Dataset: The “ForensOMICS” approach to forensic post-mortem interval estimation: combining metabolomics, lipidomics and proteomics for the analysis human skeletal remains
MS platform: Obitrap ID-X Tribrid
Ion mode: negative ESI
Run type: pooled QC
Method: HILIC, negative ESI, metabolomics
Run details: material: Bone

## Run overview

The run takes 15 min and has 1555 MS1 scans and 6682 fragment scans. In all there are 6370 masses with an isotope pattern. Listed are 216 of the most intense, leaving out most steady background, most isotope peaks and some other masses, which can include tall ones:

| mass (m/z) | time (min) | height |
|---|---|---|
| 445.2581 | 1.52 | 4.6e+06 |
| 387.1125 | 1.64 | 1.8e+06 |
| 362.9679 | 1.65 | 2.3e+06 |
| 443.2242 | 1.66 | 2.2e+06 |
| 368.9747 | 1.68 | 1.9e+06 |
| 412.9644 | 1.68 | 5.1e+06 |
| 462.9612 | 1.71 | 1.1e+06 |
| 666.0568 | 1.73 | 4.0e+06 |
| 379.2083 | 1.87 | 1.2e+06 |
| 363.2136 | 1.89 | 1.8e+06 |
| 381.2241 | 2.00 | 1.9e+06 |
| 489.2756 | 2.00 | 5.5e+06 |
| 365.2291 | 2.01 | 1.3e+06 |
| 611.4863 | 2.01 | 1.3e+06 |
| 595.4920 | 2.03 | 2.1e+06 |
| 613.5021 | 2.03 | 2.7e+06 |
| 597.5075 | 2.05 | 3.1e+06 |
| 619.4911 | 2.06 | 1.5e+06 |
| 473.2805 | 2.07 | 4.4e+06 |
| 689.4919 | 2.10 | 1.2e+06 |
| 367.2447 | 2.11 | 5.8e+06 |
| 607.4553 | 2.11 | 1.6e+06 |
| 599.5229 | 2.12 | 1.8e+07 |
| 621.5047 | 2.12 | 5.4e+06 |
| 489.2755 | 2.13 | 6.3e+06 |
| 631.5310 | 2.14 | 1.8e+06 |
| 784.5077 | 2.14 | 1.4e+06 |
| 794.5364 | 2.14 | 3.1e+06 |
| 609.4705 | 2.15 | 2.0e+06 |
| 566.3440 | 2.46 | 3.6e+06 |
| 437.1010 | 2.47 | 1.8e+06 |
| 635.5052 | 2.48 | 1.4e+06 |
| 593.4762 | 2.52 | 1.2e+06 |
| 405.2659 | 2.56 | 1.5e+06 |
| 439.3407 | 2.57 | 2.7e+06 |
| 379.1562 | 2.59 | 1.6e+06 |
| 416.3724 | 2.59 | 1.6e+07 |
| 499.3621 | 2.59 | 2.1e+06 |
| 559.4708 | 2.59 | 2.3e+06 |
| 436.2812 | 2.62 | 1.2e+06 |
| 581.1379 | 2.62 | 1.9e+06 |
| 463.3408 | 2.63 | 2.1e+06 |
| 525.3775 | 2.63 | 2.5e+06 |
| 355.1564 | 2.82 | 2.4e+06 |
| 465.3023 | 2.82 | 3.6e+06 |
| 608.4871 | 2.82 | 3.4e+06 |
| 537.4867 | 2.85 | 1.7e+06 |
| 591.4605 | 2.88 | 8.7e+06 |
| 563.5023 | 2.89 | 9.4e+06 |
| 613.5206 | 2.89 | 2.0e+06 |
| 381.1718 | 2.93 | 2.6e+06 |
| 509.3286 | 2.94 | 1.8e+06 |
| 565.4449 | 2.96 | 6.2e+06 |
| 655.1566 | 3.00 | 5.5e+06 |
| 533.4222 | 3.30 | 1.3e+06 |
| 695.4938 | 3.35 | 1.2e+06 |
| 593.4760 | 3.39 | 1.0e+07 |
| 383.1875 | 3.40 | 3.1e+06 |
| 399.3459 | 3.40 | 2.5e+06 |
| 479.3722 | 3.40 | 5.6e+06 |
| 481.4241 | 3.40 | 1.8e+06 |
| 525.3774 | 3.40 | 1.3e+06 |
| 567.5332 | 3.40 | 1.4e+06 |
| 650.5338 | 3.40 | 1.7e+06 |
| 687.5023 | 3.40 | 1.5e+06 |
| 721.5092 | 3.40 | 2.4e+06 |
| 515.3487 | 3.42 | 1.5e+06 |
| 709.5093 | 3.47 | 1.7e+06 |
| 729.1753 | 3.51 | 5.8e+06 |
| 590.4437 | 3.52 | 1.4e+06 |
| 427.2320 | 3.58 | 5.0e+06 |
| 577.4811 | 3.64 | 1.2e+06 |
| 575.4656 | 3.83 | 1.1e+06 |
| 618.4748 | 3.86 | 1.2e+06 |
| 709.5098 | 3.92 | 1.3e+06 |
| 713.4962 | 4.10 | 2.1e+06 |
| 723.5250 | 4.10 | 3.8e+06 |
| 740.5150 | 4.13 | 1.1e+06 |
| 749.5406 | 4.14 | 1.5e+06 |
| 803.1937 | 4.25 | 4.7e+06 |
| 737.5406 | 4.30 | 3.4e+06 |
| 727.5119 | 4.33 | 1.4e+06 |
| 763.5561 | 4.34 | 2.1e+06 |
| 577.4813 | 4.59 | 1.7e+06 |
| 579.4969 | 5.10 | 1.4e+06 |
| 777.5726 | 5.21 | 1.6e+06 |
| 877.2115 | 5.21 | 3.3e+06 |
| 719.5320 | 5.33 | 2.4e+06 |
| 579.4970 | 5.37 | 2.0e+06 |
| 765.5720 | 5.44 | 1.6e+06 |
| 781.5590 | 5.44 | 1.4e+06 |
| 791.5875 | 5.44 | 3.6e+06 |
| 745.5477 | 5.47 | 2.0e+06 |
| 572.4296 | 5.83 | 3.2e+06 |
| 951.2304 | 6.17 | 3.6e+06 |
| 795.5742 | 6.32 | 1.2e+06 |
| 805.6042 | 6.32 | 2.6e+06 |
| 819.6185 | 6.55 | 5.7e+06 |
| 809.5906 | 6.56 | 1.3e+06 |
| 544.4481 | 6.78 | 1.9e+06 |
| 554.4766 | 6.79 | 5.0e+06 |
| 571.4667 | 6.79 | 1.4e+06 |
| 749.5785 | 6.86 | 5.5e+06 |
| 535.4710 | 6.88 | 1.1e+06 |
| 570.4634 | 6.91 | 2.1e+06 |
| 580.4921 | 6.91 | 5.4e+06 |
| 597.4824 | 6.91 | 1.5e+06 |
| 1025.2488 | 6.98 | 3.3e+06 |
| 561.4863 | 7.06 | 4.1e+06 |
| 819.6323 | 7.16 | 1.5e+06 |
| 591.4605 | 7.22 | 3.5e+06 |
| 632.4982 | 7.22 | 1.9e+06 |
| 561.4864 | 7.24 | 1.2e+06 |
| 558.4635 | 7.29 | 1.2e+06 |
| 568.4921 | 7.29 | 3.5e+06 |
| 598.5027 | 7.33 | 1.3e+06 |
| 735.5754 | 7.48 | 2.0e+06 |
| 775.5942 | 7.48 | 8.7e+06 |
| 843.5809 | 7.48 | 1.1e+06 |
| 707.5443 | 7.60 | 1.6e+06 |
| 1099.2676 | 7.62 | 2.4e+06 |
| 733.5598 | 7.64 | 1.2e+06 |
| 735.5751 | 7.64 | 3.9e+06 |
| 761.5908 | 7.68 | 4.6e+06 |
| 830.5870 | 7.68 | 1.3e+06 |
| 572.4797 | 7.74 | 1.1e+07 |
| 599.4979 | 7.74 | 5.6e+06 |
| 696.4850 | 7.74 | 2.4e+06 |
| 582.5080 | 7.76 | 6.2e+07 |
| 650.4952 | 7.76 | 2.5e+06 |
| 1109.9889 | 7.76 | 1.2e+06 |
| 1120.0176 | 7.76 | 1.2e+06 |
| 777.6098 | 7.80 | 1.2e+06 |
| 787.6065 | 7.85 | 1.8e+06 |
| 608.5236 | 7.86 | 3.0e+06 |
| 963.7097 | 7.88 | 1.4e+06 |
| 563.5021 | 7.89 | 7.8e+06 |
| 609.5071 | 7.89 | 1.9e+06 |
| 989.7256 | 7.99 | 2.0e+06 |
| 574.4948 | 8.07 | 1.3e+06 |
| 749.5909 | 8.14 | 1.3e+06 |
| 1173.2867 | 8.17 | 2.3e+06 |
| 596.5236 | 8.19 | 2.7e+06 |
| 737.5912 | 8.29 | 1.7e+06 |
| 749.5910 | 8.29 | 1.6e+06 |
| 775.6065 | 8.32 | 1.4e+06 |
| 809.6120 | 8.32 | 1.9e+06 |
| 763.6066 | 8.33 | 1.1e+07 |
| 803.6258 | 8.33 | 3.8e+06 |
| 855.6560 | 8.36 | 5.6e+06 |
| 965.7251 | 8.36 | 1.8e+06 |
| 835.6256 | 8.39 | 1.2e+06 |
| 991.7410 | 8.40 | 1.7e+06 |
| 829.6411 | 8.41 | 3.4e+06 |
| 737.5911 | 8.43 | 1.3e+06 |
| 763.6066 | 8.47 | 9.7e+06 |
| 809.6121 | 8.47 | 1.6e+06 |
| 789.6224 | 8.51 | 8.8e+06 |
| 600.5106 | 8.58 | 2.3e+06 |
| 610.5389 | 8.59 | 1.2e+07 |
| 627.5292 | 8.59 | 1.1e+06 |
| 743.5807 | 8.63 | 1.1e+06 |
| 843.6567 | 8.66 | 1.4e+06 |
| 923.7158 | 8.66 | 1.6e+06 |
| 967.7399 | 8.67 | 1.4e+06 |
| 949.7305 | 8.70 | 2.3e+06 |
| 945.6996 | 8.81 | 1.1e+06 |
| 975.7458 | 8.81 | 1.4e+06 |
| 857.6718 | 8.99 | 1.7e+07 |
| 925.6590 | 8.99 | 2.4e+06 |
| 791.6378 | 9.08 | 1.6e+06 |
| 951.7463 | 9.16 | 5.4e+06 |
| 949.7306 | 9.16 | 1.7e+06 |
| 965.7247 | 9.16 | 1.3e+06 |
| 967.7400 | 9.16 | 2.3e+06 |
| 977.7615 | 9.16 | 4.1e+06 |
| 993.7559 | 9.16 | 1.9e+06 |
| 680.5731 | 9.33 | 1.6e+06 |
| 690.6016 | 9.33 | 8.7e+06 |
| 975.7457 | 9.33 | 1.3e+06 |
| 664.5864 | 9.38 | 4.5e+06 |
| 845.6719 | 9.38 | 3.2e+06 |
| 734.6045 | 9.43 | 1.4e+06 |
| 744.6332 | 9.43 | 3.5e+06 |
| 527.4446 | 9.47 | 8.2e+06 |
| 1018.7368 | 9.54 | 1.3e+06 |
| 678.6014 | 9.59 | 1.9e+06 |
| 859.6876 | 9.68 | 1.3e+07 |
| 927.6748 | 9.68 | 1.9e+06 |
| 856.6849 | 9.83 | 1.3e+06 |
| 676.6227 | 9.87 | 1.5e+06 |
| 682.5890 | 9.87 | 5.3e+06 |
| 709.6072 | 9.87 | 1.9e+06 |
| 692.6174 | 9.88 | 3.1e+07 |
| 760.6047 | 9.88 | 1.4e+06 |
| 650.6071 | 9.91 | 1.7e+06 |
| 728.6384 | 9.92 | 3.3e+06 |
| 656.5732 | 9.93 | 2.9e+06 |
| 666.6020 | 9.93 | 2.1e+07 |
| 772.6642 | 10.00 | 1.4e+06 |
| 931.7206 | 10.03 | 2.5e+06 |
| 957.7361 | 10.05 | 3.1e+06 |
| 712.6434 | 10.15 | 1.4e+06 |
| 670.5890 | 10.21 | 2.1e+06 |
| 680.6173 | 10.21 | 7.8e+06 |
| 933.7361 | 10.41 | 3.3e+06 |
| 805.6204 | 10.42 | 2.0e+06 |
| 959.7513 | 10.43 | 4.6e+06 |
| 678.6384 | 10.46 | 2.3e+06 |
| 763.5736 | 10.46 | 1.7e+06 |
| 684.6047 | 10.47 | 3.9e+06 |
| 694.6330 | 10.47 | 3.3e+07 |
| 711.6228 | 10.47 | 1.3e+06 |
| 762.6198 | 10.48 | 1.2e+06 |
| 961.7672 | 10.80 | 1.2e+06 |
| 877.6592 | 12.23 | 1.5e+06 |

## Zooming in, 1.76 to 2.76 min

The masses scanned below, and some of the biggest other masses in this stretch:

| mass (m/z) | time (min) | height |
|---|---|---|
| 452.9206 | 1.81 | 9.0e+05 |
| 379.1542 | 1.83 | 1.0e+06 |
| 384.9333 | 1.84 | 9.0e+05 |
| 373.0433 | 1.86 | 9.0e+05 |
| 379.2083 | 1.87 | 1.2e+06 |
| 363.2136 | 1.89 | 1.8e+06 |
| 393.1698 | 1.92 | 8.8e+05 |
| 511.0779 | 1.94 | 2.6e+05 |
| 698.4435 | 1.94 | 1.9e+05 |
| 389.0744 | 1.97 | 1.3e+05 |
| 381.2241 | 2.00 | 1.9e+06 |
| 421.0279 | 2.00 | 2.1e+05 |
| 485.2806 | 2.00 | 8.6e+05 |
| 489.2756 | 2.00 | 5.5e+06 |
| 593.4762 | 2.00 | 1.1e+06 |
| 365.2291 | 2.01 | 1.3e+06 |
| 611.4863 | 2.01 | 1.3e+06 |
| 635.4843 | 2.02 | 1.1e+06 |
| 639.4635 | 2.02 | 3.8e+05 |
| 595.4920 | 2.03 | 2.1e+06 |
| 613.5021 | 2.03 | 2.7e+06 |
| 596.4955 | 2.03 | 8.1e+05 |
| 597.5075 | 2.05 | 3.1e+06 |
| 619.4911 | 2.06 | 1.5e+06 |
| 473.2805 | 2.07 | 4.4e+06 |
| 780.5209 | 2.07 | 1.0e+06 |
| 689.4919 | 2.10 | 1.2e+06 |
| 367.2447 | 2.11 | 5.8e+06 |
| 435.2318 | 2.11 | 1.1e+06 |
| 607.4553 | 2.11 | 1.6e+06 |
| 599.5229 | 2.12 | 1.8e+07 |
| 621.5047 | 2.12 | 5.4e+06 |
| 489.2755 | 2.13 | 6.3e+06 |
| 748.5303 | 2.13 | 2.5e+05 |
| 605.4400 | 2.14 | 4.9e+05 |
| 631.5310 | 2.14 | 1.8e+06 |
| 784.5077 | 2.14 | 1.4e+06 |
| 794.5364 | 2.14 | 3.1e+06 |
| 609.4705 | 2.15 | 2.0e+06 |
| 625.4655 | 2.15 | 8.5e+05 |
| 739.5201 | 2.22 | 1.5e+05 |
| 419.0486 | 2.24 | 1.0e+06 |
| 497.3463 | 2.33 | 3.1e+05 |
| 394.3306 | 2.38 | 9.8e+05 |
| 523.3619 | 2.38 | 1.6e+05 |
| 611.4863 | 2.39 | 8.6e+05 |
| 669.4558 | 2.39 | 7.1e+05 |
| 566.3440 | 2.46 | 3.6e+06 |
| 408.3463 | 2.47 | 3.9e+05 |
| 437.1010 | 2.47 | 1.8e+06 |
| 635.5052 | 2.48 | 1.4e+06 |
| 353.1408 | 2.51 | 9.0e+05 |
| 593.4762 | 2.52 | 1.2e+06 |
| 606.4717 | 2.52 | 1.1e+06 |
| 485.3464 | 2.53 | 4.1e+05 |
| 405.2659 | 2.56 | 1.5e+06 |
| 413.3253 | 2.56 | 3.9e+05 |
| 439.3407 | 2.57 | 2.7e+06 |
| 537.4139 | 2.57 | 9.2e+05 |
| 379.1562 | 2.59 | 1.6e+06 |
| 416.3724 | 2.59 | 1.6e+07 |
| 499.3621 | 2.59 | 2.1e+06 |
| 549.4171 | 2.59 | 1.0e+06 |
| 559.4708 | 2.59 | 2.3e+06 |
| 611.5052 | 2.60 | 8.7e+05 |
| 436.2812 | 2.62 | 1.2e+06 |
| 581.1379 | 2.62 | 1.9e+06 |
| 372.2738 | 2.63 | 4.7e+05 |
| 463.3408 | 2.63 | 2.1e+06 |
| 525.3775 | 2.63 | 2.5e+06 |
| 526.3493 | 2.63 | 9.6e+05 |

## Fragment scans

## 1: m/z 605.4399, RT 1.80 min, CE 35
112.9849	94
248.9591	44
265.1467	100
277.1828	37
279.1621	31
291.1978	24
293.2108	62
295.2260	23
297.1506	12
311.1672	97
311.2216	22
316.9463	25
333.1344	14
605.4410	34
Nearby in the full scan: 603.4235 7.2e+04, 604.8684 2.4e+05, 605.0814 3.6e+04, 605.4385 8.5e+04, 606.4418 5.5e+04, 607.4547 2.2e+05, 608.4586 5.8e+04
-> Ion formula probably C36H61O7-. This ion alone may not settle the call. The spectrum may be mixed.

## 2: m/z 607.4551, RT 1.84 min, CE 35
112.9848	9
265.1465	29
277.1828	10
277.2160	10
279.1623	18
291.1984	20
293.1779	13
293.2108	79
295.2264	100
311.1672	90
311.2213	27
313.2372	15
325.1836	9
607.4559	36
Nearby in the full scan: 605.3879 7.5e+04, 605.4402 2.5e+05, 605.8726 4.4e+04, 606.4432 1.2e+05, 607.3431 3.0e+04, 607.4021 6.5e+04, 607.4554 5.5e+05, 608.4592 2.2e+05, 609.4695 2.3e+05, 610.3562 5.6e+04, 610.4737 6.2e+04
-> Ion formula C36H63O7-; adduct and structure open. This scan alone may not settle the call. Estimated probability 0.94.
Fragment ions: 277.2160 = C18H29O2-; 293.2108 = C18H29O3-; 295.2264 = C18H31O3-; 311.2213 = C18H31O4-; 313.2372 = C18H33O4-; 607.4559 = precursor

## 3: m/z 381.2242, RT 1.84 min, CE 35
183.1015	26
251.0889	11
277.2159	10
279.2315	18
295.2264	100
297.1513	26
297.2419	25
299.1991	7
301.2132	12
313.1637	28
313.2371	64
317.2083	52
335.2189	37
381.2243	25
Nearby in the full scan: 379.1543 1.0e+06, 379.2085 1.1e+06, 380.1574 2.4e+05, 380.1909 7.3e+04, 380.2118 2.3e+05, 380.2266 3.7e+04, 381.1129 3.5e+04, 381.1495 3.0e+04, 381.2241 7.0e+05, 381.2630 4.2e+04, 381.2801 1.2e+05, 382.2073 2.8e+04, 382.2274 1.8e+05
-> Ranked ion formulas (unconfirmed): C21H33O6- 0.68. Assuming C21H33O6-: assigned product ions: 335.2189 C20H31O4-, 317.2083 C20H29O3-, 313.1637 C16H25O6-, 301.2132 C20H29O2-, 299.1991 C20H27O2-, 297.2419 C18H33O3-, 297.1513 C19H21O3-, 295.2264 C18H31O3-, 279.2315 C18H31O2-, 277.2159 C18H29O2-, 183.1015 C10H15O3-. Precursor loses CH2O2 to 335.2189, CH2O2 + H2O to 317.2083.

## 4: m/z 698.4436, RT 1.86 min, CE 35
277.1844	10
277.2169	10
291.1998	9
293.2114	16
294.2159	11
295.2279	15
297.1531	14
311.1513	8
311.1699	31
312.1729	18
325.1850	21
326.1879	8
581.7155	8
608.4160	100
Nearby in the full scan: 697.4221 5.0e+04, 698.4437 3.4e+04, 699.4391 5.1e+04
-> C33H60N7O9-; most likely C32H59N7O7 as [M+HCOO]-. No structure assigned. Estimated probability 0.86. Class: Carboxylic acids and derivatives. This scan alone may not settle the call.
Fragment ions: 277.1844 = C11H25N4O4-; 277.2169 = C18H29O2-; 291.1998 = C12H27N4O4-; 293.2114 = C18H29O3-; 295.2279 = C18H31O3-

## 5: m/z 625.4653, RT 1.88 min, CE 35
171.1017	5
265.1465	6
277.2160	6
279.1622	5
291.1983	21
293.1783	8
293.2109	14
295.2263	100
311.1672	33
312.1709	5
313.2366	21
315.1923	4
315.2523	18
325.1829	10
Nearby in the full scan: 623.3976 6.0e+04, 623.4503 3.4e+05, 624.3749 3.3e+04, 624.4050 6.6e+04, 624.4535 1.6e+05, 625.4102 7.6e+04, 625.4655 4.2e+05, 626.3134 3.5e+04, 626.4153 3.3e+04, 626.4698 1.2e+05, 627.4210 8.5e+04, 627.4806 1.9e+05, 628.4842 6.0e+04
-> Ion formula probably C36H65O8-. This ion alone may not settle the call. Estimated probability 0.64.
Fragment ions: 171.1017 = C9H15O3-; 277.2160 = C18H29O2-; 293.2109 = C18H29O3-; 295.2263 = C18H31O3-; 311.1672 = C13H27O8-; 313.2366 = C18H33O4-; 315.2523 = C18H35O4-

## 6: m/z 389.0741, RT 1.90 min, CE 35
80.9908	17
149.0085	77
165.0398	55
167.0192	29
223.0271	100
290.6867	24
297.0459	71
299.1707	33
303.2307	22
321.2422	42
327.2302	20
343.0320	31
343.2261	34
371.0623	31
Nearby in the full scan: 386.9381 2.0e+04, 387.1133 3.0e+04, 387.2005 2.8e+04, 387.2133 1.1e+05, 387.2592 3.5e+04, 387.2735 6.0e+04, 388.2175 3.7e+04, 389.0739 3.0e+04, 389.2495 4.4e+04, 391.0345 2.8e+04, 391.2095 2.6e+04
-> Ranked ion formulas (unconfirmed): C14H18N2O9P- 0.61; C16H13N4O8- 0.08. Top candidate: [M-H]- of C14H19N2O9P. Assuming C14H18N2O9P-: fragments: 371.0623 C14H16N2O8P-, 343.0320 C12H12N2O8P-, 297.0459 C8H14N2O8P-, 223.0271 C9H8N2O3P-, 165.0398 C5H9O6-, 149.0085 C4H5O6-. Precursor loses H2O to 371.0623, C2H6O to 343.0320. The spectrum may be mixed.

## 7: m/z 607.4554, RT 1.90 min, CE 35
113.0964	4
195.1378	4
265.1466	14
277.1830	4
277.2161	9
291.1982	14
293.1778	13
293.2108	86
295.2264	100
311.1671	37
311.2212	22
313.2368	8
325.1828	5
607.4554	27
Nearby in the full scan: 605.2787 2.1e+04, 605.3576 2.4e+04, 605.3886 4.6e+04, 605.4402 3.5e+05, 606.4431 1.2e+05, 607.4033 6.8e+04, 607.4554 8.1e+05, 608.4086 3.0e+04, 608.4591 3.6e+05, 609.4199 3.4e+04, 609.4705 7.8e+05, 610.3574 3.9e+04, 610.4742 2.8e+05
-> Ion formula C36H63O7-; adduct and structure open. Estimated probability 0.96.
Fragment ions: 195.1378 = C12H19O2-; 277.2161 = C18H29O2-; 291.1982 = C18H27O3-; 293.2108 = C18H29O3-; 295.2264 = C18H31O3-; 311.1671 = C20H23O3-; 311.2212 = C18H31O4-; 313.2368 = C18H33O4-; 325.1828 = C21H25O3-; 607.4554 = precursor

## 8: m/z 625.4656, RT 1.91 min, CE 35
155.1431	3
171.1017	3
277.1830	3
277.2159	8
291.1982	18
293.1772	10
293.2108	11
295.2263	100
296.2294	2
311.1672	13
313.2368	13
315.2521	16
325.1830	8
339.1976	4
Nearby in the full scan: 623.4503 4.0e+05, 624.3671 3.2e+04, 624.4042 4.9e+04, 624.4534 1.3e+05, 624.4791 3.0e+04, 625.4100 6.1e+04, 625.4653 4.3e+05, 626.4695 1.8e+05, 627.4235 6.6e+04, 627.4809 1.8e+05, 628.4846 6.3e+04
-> Ion formula probably C36H65O8-. This ion alone may not settle the call. Estimated probability 0.72.
Fragment ions: 277.2159 = C18H29O2-; 291.1982 = C18H27O3-; 293.1772 = C17H25O4-; 293.2108 = C18H29O3-; 295.2263 = C18H31O3-; 311.1672 = C13H27O8-; 313.2368 = C18H33O4-; 315.2521 = C18H35O4-; 325.1830 = C14H29O8-

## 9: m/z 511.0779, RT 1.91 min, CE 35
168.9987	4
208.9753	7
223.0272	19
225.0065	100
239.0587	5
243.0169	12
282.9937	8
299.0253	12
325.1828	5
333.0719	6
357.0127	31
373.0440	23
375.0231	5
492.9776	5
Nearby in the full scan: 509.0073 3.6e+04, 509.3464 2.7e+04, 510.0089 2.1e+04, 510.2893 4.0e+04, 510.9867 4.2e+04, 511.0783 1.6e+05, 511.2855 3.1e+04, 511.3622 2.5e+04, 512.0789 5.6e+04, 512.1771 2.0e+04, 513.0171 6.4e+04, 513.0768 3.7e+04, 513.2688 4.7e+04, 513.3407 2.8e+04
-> Ranked ion formulas (unconfirmed): C18H25O13P2- 0.35.

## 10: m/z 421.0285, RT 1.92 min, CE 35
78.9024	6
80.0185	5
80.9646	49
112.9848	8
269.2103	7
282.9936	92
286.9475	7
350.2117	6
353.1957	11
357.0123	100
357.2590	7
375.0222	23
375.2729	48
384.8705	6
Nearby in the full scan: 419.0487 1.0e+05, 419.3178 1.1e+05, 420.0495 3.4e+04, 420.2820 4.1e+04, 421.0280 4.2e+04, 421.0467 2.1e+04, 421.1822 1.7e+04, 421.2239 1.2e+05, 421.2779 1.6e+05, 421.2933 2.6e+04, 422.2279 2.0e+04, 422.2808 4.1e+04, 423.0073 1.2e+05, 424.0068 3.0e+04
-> Precursor loses CH2O2 + H2O to 357.0123. The spectrum may be mixed.

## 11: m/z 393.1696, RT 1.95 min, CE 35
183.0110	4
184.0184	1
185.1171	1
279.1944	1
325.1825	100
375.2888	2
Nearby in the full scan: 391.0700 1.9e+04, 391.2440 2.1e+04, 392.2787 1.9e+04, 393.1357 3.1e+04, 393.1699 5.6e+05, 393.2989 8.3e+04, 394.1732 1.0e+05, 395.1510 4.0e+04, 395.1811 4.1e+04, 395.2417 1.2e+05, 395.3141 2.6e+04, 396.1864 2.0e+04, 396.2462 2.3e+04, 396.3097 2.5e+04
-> Ranked ion formulas (unconfirmed): C21H29O5S- 0.33.

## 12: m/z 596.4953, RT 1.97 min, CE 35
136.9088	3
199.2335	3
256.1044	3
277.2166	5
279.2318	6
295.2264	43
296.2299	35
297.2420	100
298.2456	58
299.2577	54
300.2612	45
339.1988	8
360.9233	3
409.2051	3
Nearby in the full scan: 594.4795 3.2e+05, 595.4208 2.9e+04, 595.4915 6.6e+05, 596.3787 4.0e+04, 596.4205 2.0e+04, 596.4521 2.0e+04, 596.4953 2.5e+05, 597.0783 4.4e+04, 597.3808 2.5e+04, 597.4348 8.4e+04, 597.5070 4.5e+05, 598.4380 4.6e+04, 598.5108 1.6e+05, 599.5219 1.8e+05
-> Ion formula probably C36H67O6-. The selected precursor is its M+1 isotope peak. Estimated probability 0.84.

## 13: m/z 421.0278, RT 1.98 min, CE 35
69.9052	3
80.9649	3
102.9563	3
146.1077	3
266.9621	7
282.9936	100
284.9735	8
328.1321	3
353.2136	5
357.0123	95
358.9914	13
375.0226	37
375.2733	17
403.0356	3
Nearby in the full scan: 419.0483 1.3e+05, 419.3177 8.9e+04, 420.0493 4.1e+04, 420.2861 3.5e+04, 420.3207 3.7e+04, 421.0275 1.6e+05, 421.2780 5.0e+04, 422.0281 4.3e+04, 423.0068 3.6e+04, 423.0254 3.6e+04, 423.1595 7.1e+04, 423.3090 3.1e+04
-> Ranked ion formulas (unconfirmed): C15H9N4O11- 0.24. Precursor loses CH2O2 to 375.0226, CH2O2 + H2O to 357.0123.

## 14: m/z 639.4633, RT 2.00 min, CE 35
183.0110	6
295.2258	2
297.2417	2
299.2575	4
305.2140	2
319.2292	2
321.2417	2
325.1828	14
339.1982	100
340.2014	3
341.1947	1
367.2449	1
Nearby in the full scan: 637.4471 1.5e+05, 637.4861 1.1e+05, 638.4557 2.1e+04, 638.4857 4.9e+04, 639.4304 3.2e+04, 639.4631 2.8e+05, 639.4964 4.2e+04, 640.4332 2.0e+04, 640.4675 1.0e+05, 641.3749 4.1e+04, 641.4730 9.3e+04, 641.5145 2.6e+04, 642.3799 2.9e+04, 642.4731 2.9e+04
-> Ranked ion formulas (unconfirmed): C40H63O6- 0.78. Top candidate: [M-H]- of C40H64O6. Assuming C40H63O6-: assigned product ions: 339.1982 C22H27O3-, 325.1828 C21H25O3-.

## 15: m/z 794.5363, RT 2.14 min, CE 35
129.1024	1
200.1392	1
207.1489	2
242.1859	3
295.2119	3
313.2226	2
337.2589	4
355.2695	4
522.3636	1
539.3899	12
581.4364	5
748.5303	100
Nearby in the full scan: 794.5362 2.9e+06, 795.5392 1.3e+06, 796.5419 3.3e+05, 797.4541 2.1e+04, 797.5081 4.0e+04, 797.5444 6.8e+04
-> Ion formula C40H72N7O9-; adduct and structure open. Estimated probability 0.98. Class: Carboxylic acids and derivatives.
Fragment ions: 748.5303 = C39H70N7O7- loss of CH2O2

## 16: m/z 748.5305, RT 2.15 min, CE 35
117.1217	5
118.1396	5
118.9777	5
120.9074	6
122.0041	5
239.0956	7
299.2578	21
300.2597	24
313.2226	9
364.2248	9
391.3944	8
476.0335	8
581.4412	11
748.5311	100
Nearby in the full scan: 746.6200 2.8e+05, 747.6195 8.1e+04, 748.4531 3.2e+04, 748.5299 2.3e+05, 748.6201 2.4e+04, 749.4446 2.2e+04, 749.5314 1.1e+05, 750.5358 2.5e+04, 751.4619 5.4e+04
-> Appears at about the same time as scan 15, and together they fit one molecule, C39H71N7O7, as [M+HCOO]- there and [M-H]- here. The ion is then C39H70N7O7-.
Fragment ions: 313.2226 = C15H29N4O3-; 391.3944 = C27H51O-; 748.5311 = precursor

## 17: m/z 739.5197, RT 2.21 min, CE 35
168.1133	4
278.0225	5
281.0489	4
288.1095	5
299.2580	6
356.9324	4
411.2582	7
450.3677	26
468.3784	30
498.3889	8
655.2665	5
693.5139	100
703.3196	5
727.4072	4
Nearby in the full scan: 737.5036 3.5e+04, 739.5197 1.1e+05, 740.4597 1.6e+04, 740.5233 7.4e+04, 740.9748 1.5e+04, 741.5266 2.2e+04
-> Ion formula C39H71N4O9-; adduct and structure open. Estimated probability 0.99. Class: Peptidomimetics.
Fragment ions: 168.1133 = C8H14N3O-; 288.1095 = C12H18NO7-; 299.2580 = C18H35O3-; 450.3677 = C26H48N3O3-; 693.5139 = C38H69N4O7- loss of CH2O2

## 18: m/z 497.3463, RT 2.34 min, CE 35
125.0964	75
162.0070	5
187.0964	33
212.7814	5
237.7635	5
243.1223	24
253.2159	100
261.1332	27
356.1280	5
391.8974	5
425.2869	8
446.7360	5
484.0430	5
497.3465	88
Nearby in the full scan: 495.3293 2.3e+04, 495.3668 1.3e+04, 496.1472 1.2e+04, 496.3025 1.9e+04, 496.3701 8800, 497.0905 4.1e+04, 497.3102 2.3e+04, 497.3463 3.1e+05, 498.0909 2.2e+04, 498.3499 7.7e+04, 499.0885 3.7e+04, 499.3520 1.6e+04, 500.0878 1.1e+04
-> Ion formula C28H49O7-; adduct and structure open. Estimated probability 0.99. Class: Glycerolipids.
Fragment ions: 125.0964 = C8H13O-; 187.0964 = C9H15O4-; 243.1223 = C12H19O5-; 253.2159 = C16H29O2-; 261.1332 = C12H21O6-; 425.2869 = C24H41O6- loss of C4H8O; 497.3465 = precursor

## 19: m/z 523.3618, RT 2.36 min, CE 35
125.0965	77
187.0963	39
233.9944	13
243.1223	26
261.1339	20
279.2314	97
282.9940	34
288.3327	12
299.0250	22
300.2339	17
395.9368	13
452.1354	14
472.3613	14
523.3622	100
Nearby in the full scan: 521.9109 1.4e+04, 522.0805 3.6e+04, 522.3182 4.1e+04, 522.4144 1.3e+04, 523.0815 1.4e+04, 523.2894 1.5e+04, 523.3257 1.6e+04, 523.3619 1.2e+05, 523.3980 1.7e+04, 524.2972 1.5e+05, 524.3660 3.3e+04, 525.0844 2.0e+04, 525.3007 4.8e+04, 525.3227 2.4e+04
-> Ion formula C30H51O7-; adduct and structure open. Estimated probability 0.99. Class: Glycerolipids.
Fragment ions: 125.0965 = C8H13O-; 187.0963 = C9H15O4-; 243.1223 = C12H19O5-; 261.1339 = C12H21O6-; 279.2314 = C18H31O2-; 523.3622 = precursor

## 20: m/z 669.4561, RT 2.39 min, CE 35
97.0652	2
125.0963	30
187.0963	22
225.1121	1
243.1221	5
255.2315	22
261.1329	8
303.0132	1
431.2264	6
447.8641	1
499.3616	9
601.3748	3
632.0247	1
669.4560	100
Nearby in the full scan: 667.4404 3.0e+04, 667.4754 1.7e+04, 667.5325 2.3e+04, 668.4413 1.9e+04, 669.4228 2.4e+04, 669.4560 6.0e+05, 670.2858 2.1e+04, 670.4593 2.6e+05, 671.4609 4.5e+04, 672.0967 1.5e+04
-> Ion formula C37H65O10-; adduct and structure open. Estimated probability 1.00. Class: Glycerolipids.
Fragment ions: 97.0652 = C6H9O-; 125.0963 = C8H13O-; 187.0963 = C9H15O4-; 225.1121 = C12H17O4-; 243.1221 = C12H19O5-; 255.2315 = C16H31O2-; 261.1329 = C12H21O6-; 431.2264 = C21H35O9-; 499.3616 = C28H51O7-; 669.4560 = precursor

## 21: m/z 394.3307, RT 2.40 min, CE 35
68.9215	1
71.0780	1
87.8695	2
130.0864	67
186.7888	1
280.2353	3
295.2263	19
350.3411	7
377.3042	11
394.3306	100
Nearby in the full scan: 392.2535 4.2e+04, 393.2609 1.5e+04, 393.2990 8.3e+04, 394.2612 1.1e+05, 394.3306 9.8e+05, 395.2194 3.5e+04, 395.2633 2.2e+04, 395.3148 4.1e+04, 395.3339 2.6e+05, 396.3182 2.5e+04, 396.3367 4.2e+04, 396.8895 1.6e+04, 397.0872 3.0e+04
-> C24H44NO3-; most likely C24H45NO3 as [M-H]-. No structure assigned. Estimated probability 0.94. Class: Carboxylic acids and derivatives.
Fragment ions: 130.0864 = C6H12NO2-; 295.2263 = C18H31O3- loss of C6H13N; 350.3411 = C23H44NO- loss of CO2; 377.3042 = C24H41O3- loss of NH3; 394.3306 = precursor

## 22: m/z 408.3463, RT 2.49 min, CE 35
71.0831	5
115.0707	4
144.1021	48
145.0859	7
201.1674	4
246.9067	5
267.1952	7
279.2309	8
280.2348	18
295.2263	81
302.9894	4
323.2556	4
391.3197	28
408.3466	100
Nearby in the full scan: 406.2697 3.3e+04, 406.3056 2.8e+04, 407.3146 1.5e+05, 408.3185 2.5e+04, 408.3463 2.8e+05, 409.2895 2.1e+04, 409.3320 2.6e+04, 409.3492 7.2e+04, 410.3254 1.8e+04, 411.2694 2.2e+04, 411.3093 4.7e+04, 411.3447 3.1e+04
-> C25H46NO3-; most likely C25H47NO3 as [M-H]-. No structure assigned. Estimated probability 0.81.
Chance of each structure for C25H47NO3 [M-H]-: 0.07 CCCCCCCCC=CCCCCCCCC(=O)NC(CCCCC)C(=O)O (in silico); 0.93 other
Fragment ions: 144.1021 = C7H14NO2-; 145.0859 = C7H13O3-; 267.1952 = C16H27O3-; 279.2309 = C18H31O2-; 295.2263 = C18H31O3-; 323.2556 = C20H35O3- loss of C5H11N; 391.3197 = C25H43O3- loss of NH3; 408.3466 = precursor

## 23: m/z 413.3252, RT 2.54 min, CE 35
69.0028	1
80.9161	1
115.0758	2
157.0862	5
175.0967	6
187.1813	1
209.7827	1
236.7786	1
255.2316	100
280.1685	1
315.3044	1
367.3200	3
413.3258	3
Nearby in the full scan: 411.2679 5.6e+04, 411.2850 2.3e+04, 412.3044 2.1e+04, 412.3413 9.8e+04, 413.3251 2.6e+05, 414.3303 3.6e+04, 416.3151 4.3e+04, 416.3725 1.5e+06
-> Ion formula C24H45O5-; adduct and structure open. Estimated probability 0.98.
Fragment ions: 157.0862 = C8H13O3-; 175.0967 = C8H15O4-; 255.2316 = C16H31O2-; 413.3258 = precursor

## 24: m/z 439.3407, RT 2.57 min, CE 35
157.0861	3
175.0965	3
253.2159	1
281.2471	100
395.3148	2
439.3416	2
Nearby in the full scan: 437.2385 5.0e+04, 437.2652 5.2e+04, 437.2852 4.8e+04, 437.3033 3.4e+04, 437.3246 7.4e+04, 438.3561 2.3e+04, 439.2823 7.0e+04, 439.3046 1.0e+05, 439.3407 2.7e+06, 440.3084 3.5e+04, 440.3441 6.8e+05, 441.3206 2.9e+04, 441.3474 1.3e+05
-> C26H47O5-; most likely C26H48O5 as [M-H]-. No structure assigned. Estimated probability 0.96.
Fragment ions: 281.2471 = C18H33O2-; 439.3416 = precursor

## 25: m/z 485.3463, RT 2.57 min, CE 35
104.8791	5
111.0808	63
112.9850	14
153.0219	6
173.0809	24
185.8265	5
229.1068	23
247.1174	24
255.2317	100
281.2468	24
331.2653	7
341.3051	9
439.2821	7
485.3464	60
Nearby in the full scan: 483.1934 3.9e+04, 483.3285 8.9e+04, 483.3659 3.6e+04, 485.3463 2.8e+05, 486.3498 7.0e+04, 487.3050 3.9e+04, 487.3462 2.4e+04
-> Ion formula C27H49O7-; adduct and structure open. Estimated probability 0.99. Class: Glycerolipids.
Fragment ions: 111.0808 = C7H11O-; 173.0809 = C8H13O4-; 229.1068 = C11H17O5-; 247.1174 = C11H19O6-; 255.2317 = C16H31O2-; 281.2468 = C18H33O2-; 341.3051 = C21H41O3-; 485.3464 = precursor

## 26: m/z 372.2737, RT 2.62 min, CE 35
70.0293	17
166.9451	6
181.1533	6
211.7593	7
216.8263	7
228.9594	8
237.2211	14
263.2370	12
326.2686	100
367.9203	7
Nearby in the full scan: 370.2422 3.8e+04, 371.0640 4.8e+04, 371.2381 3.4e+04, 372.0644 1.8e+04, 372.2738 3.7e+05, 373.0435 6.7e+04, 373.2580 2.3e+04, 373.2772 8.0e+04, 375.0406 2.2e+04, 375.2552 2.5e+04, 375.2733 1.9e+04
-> Ion formula C20H38NO5-; adduct and structure open. Estimated probability 0.99.
Fragment ions: 70.0293 = C3H4NO-; 237.2211 = C16H29O-; 263.2370 = C18H31O-; 326.2686 = C19H36NO3- loss of CH2O2

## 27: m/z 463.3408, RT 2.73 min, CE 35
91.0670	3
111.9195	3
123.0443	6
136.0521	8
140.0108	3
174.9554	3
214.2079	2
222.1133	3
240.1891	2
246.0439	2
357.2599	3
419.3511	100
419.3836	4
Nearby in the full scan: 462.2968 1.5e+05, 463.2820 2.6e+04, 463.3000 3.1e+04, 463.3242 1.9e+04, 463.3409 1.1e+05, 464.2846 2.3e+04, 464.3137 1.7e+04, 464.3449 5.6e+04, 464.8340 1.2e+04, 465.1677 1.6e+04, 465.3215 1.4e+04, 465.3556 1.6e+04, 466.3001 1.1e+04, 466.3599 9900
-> Ion formula C28H47O5-; adduct and structure open. Estimated probability 0.98. Class: Prenol lipids.
Fragment ions: 123.0443 = C7H7O2-; 419.3511 = C27H47O3- loss of CO2

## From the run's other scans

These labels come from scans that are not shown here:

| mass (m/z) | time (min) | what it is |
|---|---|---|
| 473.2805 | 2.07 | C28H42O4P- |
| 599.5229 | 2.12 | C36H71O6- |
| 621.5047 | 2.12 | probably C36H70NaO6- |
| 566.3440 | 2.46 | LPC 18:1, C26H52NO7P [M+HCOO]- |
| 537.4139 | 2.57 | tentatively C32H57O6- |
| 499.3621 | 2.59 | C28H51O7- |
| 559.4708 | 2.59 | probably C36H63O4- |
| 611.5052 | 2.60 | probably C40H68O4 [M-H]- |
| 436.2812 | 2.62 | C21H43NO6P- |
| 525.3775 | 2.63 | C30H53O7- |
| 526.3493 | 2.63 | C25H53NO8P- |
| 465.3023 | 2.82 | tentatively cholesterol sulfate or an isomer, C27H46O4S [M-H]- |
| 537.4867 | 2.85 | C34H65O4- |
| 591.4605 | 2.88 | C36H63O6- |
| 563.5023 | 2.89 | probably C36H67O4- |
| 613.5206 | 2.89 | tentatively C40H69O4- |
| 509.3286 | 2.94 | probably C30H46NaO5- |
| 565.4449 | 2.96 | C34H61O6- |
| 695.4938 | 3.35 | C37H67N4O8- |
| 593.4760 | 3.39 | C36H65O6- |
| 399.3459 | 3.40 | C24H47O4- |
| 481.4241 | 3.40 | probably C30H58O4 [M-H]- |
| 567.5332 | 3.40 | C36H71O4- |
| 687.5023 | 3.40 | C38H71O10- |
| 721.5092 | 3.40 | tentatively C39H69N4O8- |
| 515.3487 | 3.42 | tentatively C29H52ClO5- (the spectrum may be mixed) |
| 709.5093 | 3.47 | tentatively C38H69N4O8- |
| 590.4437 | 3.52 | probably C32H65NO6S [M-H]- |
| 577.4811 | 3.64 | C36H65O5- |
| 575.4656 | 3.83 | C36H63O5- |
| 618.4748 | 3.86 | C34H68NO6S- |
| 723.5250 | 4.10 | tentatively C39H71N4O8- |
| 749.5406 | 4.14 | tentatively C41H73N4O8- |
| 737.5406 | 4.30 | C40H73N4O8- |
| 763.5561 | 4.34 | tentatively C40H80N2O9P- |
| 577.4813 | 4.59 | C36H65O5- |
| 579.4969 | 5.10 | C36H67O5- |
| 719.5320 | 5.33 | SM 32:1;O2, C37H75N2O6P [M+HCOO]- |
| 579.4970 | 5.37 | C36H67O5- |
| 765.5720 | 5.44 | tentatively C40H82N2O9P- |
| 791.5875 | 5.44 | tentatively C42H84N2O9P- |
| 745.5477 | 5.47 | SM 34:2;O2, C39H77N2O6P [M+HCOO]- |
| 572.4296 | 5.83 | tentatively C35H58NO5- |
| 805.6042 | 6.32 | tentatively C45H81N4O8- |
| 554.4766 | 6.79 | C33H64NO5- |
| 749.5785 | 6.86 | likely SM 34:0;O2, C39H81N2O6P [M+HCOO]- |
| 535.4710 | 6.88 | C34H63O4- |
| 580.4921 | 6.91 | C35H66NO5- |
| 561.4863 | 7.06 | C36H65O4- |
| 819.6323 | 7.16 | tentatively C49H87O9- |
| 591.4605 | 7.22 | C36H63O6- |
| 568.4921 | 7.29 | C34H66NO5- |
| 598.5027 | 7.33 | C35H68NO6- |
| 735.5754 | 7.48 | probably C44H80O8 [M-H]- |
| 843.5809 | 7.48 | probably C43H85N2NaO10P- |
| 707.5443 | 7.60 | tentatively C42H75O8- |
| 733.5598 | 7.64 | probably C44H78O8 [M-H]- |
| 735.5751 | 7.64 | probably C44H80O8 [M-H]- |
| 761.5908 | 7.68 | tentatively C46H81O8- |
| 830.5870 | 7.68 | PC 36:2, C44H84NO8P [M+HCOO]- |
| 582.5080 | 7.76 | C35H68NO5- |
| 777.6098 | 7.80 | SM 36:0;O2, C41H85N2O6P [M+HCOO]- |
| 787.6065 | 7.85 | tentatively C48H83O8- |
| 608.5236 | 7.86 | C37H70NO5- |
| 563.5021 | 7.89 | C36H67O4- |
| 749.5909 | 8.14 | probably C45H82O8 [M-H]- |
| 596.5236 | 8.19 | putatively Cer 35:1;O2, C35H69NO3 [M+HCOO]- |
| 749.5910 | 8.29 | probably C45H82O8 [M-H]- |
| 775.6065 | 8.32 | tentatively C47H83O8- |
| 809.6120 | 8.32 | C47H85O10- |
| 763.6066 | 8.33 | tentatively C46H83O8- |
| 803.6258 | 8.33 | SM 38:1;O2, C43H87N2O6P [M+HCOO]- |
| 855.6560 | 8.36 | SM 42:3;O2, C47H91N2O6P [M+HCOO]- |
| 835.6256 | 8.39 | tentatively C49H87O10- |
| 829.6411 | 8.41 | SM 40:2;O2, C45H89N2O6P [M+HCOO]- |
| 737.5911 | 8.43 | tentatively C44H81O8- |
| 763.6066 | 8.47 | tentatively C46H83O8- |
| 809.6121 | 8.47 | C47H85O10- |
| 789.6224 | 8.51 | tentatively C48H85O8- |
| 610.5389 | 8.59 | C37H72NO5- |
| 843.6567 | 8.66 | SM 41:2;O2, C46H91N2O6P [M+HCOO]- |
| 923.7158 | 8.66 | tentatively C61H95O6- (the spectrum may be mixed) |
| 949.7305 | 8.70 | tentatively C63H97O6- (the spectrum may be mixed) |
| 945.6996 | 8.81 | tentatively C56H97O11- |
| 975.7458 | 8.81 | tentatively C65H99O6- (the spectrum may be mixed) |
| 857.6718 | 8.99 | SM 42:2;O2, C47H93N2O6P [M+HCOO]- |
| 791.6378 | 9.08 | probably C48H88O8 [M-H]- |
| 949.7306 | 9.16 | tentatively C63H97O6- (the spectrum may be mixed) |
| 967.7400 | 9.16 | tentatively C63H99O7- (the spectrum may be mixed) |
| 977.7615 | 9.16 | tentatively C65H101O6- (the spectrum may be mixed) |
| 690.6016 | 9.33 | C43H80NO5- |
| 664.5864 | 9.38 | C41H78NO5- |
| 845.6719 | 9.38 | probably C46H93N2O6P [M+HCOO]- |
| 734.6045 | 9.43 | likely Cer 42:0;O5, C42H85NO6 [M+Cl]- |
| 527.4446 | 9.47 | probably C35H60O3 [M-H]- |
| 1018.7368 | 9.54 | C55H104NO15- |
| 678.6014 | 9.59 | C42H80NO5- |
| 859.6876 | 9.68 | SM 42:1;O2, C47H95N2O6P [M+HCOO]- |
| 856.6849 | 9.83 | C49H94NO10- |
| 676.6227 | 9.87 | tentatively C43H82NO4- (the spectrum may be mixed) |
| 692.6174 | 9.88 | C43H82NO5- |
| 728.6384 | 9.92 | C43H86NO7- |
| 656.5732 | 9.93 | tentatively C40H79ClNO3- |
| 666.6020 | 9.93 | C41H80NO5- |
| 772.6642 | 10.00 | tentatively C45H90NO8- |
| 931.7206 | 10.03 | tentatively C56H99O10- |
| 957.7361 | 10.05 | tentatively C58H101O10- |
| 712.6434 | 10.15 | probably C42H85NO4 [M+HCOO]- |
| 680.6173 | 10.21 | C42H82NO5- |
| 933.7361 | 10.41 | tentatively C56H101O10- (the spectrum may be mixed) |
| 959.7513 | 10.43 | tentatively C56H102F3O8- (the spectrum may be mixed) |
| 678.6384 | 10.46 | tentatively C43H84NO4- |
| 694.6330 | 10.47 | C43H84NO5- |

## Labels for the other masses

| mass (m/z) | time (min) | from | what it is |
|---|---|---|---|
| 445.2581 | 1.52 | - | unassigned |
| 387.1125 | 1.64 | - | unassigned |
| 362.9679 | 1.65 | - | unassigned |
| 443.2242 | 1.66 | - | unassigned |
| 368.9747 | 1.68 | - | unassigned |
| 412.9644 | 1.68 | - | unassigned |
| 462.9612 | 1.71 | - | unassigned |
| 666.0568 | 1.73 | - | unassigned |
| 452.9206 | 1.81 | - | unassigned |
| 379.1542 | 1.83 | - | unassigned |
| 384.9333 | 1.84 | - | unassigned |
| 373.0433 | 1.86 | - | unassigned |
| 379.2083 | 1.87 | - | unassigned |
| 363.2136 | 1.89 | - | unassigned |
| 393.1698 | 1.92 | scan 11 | unassigned |
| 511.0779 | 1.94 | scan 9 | unassigned |
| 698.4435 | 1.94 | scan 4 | probably C32H59N7O7 [M+HCOO]- |
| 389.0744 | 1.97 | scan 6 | unassigned |
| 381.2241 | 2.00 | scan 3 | unassigned |
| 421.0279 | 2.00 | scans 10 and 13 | unassigned |
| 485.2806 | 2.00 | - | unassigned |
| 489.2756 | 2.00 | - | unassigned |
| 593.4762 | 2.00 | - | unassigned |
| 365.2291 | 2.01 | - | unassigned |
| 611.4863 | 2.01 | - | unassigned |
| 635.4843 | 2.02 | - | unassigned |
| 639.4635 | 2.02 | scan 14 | unassigned |
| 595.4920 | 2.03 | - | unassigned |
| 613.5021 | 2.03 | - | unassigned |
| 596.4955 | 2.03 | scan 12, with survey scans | probably an isotope peak of 595.4920 |
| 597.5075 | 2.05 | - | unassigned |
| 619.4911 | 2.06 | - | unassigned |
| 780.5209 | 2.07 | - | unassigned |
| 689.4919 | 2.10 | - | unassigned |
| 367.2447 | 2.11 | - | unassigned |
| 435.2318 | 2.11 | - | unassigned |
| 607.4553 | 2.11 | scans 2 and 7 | probably C36H63O7- |
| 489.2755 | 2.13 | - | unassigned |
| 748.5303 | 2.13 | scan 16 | probably C39H71N7O7 [M-H]- |
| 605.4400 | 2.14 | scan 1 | tentatively C36H61O7- (the spectrum may be mixed) |
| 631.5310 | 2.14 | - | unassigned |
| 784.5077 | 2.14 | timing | probably [M+Cl]- of the molecule that gives 748.5303 (C39H71N7O7) |
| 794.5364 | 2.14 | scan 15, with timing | probably [M+HCOO]- of the molecule that gives 748.5303 (C39H71N7O7) |
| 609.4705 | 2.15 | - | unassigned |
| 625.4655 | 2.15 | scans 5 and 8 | tentatively C36H65O8- |
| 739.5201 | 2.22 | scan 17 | C39H71N4O9- |
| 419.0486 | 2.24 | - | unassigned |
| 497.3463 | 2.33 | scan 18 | C28H49O7- |
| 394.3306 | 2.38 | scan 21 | probably C24H45NO3 [M-H]- |
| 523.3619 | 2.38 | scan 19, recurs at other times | C30H51O7- (perhaps background, or a peak's tail) |
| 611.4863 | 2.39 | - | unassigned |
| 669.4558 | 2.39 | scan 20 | C37H65O10- |
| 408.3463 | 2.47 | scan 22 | probably C25H47NO3 [M-H]- |
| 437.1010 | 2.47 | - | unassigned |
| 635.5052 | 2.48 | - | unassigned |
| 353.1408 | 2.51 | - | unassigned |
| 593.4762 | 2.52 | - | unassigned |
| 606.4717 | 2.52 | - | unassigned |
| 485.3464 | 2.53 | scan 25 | C27H49O7- |
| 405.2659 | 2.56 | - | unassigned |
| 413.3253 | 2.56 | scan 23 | C24H45O5- |
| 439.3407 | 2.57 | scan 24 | probably C26H48O5 [M-H]- |
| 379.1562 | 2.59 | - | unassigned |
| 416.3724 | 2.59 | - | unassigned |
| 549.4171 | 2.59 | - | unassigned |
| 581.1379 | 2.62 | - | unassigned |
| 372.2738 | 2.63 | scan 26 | C20H38NO5- |
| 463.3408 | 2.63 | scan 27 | C28H47O5- |
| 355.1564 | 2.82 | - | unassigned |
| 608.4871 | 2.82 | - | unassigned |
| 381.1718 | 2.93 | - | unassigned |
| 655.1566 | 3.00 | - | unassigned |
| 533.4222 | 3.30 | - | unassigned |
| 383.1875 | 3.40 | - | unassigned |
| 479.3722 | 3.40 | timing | probably [M-H]- of the molecule that gives 515.3487 (tentatively C29H52O5) |
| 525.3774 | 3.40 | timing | probably [M+HCOO]- of the molecule that gives 515.3487 (tentatively C29H52O5) |
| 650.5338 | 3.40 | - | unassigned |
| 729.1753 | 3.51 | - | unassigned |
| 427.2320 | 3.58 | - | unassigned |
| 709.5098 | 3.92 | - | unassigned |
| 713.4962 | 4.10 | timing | probably [M+Cl]- of the molecule that gives 723.5250 (tentatively C38H70N4O6) |
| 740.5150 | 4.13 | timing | probably [M+NO3]- of the molecule that gives 723.5250 (tentatively C38H70N4O6) |
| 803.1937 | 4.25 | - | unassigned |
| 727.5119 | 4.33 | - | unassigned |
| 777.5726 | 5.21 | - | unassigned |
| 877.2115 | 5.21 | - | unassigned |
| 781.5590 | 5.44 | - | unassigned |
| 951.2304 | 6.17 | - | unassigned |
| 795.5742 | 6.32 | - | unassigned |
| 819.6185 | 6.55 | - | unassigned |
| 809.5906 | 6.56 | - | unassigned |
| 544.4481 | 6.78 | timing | probably [M+Cl]- of the molecule that gives 554.4766 (C32H63NO3) |
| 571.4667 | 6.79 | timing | probably [M+NO3]- of the molecule that gives 554.4766 (C32H63NO3) |
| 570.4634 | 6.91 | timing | probably [M+Cl]- of the molecule that gives 580.4921 (C34H65NO3) |
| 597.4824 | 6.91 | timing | probably [M+NO3]- of the molecule that gives 580.4921 (C34H65NO3) |
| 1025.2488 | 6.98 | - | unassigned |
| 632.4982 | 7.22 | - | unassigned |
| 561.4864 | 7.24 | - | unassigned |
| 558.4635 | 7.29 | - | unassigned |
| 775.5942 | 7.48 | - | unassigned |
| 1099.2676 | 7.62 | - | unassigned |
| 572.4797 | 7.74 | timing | probably [M+Cl]- of the molecule that gives 582.5080 (C34H67NO3) |
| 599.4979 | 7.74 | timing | probably [M+NO3]- of the molecule that gives 582.5080 (C34H67NO3) |
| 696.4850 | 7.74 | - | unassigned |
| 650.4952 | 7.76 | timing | probably [M+HCOO+HCOONa]- of the molecule that gives 582.5080 (C34H67NO3) |
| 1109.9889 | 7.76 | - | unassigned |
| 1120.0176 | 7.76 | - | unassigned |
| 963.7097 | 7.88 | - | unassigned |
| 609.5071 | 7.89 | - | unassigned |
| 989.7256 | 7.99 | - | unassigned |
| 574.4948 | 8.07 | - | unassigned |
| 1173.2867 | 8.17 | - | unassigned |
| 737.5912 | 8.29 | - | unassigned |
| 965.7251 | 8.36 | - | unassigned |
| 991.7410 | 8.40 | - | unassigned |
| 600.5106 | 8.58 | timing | probably [M+Cl]- of the molecule that gives 610.5389 (C36H71NO3) |
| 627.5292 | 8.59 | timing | probably [M+NO3]- of the molecule that gives 610.5389 (C36H71NO3) |
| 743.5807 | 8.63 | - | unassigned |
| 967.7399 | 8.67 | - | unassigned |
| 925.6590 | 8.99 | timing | probably [M+HCOO+HCOONa]- of the molecule that gives 857.6718 (SM 42:2;O2) |
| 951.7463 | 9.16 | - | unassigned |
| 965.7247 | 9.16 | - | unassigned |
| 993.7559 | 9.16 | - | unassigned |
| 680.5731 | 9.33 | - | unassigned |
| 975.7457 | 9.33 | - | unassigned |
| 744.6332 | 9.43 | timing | probably [M+HCOO]- of the molecule that gives 734.6045 (likely Cer 42:0;O5) |
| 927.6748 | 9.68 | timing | probably [M+HCOO+HCOONa]- of the molecule that gives 859.6876 (SM 42:1;O2) |
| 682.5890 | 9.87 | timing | probably [M+Cl]- of the molecule that gives 692.6174 (C42H81NO3) |
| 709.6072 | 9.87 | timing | probably [M+NO3]- of the molecule that gives 692.6174 (C42H81NO3) |
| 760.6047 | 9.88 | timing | probably [M+HCOO+HCOONa]- of the molecule that gives 692.6174 (C42H81NO3) |
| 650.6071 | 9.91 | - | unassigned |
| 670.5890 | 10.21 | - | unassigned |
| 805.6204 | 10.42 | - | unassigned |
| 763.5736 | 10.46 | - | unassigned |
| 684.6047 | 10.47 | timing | probably [M+Cl]- of the molecule that gives 694.6330 (C42H83NO3) |
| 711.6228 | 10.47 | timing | probably [M+NO3]- of the molecule that gives 694.6330 (C42H83NO3) |
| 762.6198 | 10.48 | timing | probably [M+HCOO+HCOONa]- of the molecule that gives 694.6330 (C42H83NO3) |
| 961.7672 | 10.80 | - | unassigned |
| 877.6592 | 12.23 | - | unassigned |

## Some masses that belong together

- At 2.13 min, 3 masses probably come from one molecule, C39H71N7O7: 748.5303 [M-H]-, 794.5364 [M+HCOO]- and 784.5077 [M+Cl]-.
- At 3.42 min, 3 masses probably come from one molecule, C29H52O5: 515.3487 [M+Cl]-, 479.3722 [M-H]- and 525.3774 [M+HCOO]-.
- At 4.10 min, 3 masses probably come from one molecule, C38H70N4O6: 723.5250 [M+HCOO]-, 713.4962 [M+Cl]- and 740.5150 [M+NO3]-.
- At 6.79 min, 3 masses probably come from one molecule, C32H63NO3: 554.4766 [M+HCOO]-, 544.4481 [M+Cl]- and 571.4667 [M+NO3]-.
- At 6.91 min, 3 masses probably come from one molecule, C34H65NO3: 580.4921 [M+HCOO]-, 570.4634 [M+Cl]- and 597.4824 [M+NO3]-.
- At 7.76 min, 4 masses probably come from one molecule, C34H67NO3: 582.5080 [M+HCOO]-, 572.4797 [M+Cl]-, 599.4979 [M+NO3]- and 650.4952 [M+HCOO+HCOONa]-.
- At 8.59 min, 3 masses probably come from one molecule, C36H71NO3: 610.5389 [M+HCOO]-, 600.5106 [M+Cl]- and 627.5292 [M+NO3]-.
- At 8.99 min, 2 masses probably come from one molecule, SM 42:2;O2 (C47H93N2O6P): 857.6718 [M+HCOO]- and 925.6590 [M+HCOO+HCOONa]-.
- At 9.43 min, 2 masses probably come from one molecule, likely Cer 42:0;O5 (C42H85NO6): 734.6045 [M+Cl]- and 744.6332 [M+HCOO]-.
- At 9.68 min, 2 masses probably come from one molecule, SM 42:1;O2 (C47H95N2O6P): 859.6876 [M+HCOO]- and 927.6748 [M+HCOO+HCOONa]-.
- At 9.88 min, 4 masses probably come from one molecule, C42H81NO3: 692.6174 [M+HCOO]-, 682.5890 [M+Cl]-, 709.6072 [M+NO3]- and 760.6047 [M+HCOO+HCOONa]-.
- At 10.47 min, 4 masses probably come from one molecule, C42H83NO3: 694.6330 [M+HCOO]-, 684.6047 [M+Cl]-, 711.6228 [M+NO3]- and 762.6198 [M+HCOO+HCOONa]-.